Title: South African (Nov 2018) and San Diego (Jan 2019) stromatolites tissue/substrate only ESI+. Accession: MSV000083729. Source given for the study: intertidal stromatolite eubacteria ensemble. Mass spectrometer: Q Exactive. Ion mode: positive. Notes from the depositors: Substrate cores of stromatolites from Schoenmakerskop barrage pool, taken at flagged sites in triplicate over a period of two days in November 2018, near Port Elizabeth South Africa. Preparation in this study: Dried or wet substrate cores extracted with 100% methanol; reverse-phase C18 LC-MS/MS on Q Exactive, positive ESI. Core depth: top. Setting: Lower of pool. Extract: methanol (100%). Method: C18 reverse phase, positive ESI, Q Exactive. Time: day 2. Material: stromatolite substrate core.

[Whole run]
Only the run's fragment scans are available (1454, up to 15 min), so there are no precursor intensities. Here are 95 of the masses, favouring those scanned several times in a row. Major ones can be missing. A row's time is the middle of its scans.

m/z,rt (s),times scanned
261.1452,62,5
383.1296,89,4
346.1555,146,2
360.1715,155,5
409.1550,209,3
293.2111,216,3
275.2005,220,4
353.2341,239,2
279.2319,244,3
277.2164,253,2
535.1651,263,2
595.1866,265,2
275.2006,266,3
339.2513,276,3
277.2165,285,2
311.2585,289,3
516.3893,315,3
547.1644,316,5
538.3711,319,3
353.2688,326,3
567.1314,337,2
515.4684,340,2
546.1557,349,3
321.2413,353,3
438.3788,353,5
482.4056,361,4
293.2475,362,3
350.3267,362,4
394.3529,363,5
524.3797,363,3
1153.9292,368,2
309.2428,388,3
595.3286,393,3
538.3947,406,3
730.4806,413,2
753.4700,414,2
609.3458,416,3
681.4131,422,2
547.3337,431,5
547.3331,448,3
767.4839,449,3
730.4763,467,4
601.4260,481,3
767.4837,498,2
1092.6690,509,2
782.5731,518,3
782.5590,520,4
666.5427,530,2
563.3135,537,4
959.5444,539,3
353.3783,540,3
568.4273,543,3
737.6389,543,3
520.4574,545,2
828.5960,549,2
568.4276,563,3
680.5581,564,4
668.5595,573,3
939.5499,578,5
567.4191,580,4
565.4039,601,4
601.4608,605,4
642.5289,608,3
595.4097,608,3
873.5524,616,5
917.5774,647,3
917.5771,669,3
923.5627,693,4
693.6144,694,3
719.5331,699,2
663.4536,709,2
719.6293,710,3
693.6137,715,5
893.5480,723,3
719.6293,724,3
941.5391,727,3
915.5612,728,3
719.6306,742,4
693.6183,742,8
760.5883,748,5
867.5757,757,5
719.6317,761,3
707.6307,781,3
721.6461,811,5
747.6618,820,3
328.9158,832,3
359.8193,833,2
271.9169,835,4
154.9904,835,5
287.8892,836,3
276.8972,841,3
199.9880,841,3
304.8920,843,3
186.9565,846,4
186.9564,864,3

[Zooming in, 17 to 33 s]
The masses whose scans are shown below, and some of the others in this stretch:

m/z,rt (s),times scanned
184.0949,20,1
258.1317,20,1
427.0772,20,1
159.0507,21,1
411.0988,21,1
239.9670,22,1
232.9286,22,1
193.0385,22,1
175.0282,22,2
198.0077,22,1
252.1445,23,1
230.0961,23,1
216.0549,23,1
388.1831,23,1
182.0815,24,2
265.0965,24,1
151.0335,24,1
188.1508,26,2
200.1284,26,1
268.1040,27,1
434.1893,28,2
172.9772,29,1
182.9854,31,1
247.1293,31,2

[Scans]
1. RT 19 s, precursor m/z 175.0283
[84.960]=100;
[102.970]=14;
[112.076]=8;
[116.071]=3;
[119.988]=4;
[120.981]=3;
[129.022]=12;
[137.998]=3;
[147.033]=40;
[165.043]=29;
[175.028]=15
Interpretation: Reads as calcium adduct ion (CaC5H11O4+). (p = 0.74)

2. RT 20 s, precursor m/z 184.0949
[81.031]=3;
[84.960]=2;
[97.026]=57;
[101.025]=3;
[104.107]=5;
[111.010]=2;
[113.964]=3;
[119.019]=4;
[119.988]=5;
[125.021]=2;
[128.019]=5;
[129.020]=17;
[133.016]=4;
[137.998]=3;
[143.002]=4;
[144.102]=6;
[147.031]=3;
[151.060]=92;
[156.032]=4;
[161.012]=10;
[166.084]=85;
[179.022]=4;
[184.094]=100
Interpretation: Ion formula probably C7H15NNaO3+. The call may need more than this one scan. (p = 0.71).
Fragment ions: 184.094 = C7H15NNaO3+ precursor; 166.084 = C7H13NNaO2+ (loss of H2O); 144.102 = C7H14NO2+ (loss of HNaO); 104.107 = C5H14NO+ (loss of C2HNaO2); 97.026 = C3H6NaO2+ (loss of C4H9NO)

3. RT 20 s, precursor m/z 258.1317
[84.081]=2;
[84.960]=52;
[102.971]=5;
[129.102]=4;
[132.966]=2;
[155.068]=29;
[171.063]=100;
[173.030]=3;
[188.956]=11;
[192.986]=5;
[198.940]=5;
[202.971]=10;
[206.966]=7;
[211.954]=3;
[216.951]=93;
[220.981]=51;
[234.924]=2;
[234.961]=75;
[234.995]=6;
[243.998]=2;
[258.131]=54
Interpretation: Ion formula probably C10H21NNaO5+. This ion alone may not settle the call. Some main peaks are unassigned, so the spectrum may be mixed.

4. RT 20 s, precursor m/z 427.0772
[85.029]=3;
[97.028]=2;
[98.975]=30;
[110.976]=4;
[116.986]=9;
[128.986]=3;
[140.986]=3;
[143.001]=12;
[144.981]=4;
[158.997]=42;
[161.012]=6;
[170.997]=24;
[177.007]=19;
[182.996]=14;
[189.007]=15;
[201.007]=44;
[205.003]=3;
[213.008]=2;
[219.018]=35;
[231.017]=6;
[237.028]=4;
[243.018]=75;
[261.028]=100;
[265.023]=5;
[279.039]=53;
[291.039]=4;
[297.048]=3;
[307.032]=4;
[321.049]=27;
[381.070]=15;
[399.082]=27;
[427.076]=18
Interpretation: Reads as metal adduct ion. (p = 0.58)

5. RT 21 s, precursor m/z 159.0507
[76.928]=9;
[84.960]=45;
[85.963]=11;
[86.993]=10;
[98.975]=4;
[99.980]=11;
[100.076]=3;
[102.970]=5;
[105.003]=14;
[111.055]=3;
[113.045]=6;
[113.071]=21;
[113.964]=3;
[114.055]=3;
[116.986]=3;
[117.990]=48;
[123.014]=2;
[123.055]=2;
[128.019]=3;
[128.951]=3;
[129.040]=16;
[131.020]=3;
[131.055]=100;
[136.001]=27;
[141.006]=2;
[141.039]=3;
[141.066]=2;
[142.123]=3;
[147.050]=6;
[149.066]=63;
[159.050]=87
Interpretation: Reads as magnesium adduct ion (MgC5H11O4+). (p = 0.62)

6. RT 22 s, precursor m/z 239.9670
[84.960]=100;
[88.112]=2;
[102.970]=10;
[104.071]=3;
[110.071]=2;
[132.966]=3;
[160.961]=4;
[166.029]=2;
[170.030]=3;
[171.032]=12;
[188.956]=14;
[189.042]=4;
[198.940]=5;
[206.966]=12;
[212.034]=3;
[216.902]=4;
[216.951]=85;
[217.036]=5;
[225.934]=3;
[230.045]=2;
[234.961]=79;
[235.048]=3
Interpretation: Reads as inorganic or metal-containing ion. (p = 0.80)

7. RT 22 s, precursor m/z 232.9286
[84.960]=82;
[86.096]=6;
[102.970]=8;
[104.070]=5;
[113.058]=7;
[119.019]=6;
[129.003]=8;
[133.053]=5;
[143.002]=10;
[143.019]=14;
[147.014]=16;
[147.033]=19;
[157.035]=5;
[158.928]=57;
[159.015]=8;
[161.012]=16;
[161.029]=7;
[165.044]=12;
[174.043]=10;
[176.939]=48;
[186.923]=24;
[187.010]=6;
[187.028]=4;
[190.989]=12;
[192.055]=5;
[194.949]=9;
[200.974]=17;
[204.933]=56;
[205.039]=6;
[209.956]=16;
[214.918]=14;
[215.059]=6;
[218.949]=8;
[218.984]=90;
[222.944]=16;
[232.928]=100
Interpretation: Reads as inorganic or metal-containing ion. (p = 0.80)

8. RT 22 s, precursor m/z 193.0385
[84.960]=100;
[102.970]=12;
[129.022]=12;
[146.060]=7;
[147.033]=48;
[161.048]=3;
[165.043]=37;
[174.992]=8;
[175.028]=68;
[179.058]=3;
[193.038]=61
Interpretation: Reads as calcium adduct ion (CaC5H13O5+). (p = 0.79)

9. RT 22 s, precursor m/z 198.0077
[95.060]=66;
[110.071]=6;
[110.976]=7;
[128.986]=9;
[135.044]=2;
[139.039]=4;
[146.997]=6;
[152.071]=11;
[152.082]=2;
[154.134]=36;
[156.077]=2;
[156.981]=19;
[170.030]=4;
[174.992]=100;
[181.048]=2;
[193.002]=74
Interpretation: Reads as metal adduct ion. (p = 0.61)

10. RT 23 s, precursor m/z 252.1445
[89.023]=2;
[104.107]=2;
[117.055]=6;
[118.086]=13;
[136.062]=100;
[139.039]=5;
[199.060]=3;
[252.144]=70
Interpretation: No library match. No confident formula. Small ions: 136.062 C5H6N5+, 118.086 C5H12NO2+, 117.055 C5H9O3+.

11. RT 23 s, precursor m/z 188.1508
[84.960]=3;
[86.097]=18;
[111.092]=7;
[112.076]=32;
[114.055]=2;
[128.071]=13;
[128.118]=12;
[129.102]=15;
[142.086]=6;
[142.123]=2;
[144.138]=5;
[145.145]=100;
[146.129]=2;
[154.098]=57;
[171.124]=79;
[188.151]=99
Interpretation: C7H18N5O+; most likely C7H17N5O as [M+H]+. No structure assigned. (p = 0.96). Likely class: Organic carbonic acids and derivatives.
Fragment ions: 188.151 = C7H18N5O+ precursor; 171.124 = C7H15N4O+ (loss of NH3); 145.145 = C6H17N4+ (loss of HNCO); 129.102 = C6H13N2O+ (loss of CH5N3); 128.118 = C6H14N3+ (loss of CH4N2O); 111.092 = C6H11N2+ (loss of CH7N3O); 86.097 = C5H12N+ (loss of C2H6N4O)
Possible structures for C7H17N5O [M+H]+ (probability): NC(=O)NCCCCCN=C(N)N (in silico) (0.17); something else (0.83)

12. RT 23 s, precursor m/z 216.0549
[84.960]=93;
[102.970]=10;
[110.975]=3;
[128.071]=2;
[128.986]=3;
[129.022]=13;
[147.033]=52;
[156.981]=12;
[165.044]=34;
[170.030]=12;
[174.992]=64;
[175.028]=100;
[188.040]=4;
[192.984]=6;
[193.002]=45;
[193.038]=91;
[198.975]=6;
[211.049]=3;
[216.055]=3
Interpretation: Reads as calcium adduct ion (CaC7H14NO4+). (p = 0.71)

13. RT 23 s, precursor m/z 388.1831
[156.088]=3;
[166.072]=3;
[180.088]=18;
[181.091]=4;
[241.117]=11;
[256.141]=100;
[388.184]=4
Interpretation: C15H26N5O7+; most likely C15H25N5O7 as [M+H]+. No structure assigned. (p = 0.80).
Fragment ions: 388.184 = C15H26N5O7+ precursor; 256.141 = C10H18N5O3+ (loss of C5H8O4); 241.117 = C9H15N5O3+•; 180.088 = C7H10N5O+

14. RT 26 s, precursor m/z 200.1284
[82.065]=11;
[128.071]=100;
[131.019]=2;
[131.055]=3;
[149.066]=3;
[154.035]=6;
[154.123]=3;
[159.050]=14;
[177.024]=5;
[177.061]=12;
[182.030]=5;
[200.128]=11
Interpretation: C10H18NO3+; most likely C10H17NO3 as [M+H]+. No structure assigned. (p = 0.94). Likely class: Carboxylic acids and derivatives.
Fragment ions: 200.128 = C10H18NO3+ precursor; 128.071 = C6H10NO2+ (loss of C4H8O); 82.065 = C5H8N+ (loss of C5H10O3)
Possible structures for C10H17NO3 [M+H]+ (probability): CCC(=O)CC1CCCC(C(=O)O)N1 (in silico) (0.17); something else (0.83)

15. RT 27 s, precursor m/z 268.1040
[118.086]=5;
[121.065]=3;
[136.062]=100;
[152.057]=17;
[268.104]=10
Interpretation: [M+H]+ of C10H13N5O4; best candidate, uncertain: Adenosine, Nc1ncnc2c1ncn2C1OC(CO)C(O)C1O. (p = 0.68). Likely class: Purine nucleosides.
Fragment ions: 268.104 = C10H14N5O4+ precursor; 152.057 = C5H6N5O+ (loss of C5H8O3); 136.062 = C5H6N5+ (loss of C5H8O4)
Possible structures for C10H13N5O4 [M+H]+ (probability): Adenosine, Nc1ncnc2c1ncn2C1OC(CO)C(O)C1O (0.68); something else (0.32)

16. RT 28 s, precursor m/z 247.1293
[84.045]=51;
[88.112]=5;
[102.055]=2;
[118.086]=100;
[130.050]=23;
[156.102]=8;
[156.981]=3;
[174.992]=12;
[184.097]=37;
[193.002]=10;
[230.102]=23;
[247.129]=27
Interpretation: [M+H]+ of C10H18N2O5, probably gamma-glutamylvaline, CC(C)C(NC(=O)CCC(N)C(=O)O)C(=O)O. (p = 0.72). Likely class: Carboxylic acids and derivatives.
Fragment ions: 247.129 = C10H19N2O5+ precursor; 230.102 = C10H16NO5+ (loss of NH3); 184.097 = C9H14NO3+ (loss of CH5NO2); 156.102 = C8H14NO2+ (loss of C2H5NO3); 130.050 = C5H8NO3+ (loss of C5H11NO2); 118.086 = C5H12NO2+ (loss of C5H7NO3); 88.112 = C5H14N+ (loss of C5H5NO5); 84.045 = C4H6NO+ (loss of C6H13NO4)
Possible structures for C10H18N2O5 [M+H]+ (probability): gamma-glutamylvaline, CC(C)C(NC(=O)CCC(N)C(=O)O)C(=O)O (0.72); 2-amino-5-[[(1S)-1-carboxybutyl]amino]-5-oxopentanoic acid, CCCC(NC(=O)CCC(N)C(=O)O)C(=O)O (0.08); something else (0.20)

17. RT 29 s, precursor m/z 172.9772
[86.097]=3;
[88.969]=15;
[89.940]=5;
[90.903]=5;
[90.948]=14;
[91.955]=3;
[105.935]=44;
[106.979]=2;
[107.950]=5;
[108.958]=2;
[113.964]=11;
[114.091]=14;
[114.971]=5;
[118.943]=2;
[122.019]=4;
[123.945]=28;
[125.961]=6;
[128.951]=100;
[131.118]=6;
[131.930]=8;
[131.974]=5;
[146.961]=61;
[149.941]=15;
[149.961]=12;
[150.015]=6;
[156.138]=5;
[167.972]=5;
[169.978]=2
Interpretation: Reads as inorganic or metal-containing ion. (p = 0.80)

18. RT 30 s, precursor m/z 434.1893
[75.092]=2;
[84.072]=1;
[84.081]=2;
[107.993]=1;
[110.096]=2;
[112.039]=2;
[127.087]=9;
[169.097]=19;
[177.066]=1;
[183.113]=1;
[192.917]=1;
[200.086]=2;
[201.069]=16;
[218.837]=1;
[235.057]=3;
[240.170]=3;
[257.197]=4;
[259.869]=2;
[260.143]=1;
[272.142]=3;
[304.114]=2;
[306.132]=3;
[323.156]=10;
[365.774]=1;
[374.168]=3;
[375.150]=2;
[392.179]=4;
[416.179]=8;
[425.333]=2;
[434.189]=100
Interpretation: C17H32N5O4S2+; most likely C17H31N5O4S2 as [M+H]+. No structure assigned. (p = 0.83).
Fragment ions: 434.189 = C17H32N5O4S2+ precursor; 416.179 = C17H30N5O3S2+ (loss of H2O); 392.179 = C15H30N5O3S2+ (loss of C2H2O); 374.168 = C15H28N5O2S2+ (loss of C2H4O2); 323.156 = C12H27N4O2S2+ (loss of C5H5NO2); 304.114 = C12H22N3O2S2+ (loss of C5H10N2O2); 272.142 = C12H22N3O2S+ (loss of C5H10N2O2S); 260.143 = C11H22N3O2S+ (loss of C6H10N2O2S); 257.197 = C12H25N4O2+ (loss of C5H7NO2S2); 240.170 = C12H22N3O2+ (loss of C5H10N2O2S2); 200.086 = C8H14N3OS+; 183.113 = C9H15N2O2+; 177.066 = C9H9N2O2+; 169.097 = C8H13N2O2+; 127.087 = C6H11N2O+; 112.039 = C5H6NO2+; 110.096 = C7H12N+; 107.993 = C2H6NS2+; 84.081 = C5H10N+; 75.092 = C3H11N2+

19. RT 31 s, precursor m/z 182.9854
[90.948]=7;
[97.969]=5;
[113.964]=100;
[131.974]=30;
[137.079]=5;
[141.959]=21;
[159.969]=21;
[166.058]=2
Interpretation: Reads as inorganic or metal-containing ion. (p = 0.80)

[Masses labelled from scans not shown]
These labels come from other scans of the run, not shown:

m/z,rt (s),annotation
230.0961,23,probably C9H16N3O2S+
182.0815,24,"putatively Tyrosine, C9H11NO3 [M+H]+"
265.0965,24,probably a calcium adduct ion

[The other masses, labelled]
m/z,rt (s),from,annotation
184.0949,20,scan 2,tentatively C7H15NNaO3+
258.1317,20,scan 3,tentatively C10H21NNaO5+ (the spectrum may be mixed)
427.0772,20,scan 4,probably a metal adduct ion
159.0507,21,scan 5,probably a magnesium adduct ion
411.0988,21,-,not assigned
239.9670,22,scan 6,probably an inorganic or metal-containing ion
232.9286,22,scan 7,probably an inorganic or metal-containing ion
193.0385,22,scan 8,probably a calcium adduct ion
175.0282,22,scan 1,probably a calcium adduct ion
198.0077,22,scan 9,probably a metal adduct ion
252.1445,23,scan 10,not assigned
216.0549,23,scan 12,probably a calcium adduct ion
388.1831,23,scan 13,probably C15H25N5O7 [M+H]+
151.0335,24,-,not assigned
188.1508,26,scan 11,probably C7H17N5O [M+H]+
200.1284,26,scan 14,probably C10H17NO3 [M+H]+
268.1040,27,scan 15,"tentatively Adenosine, C10H13N5O4 [M+H]+"
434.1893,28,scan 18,probably C17H31N5O4S2 [M+H]+
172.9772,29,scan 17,probably an inorganic or metal-containing ion
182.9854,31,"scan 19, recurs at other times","probably an inorganic or metal-containing ion (perhaps background, or a peak's tail)"
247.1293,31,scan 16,"likely gamma-glutamylvaline, C10H18N2O5 [M+H]+"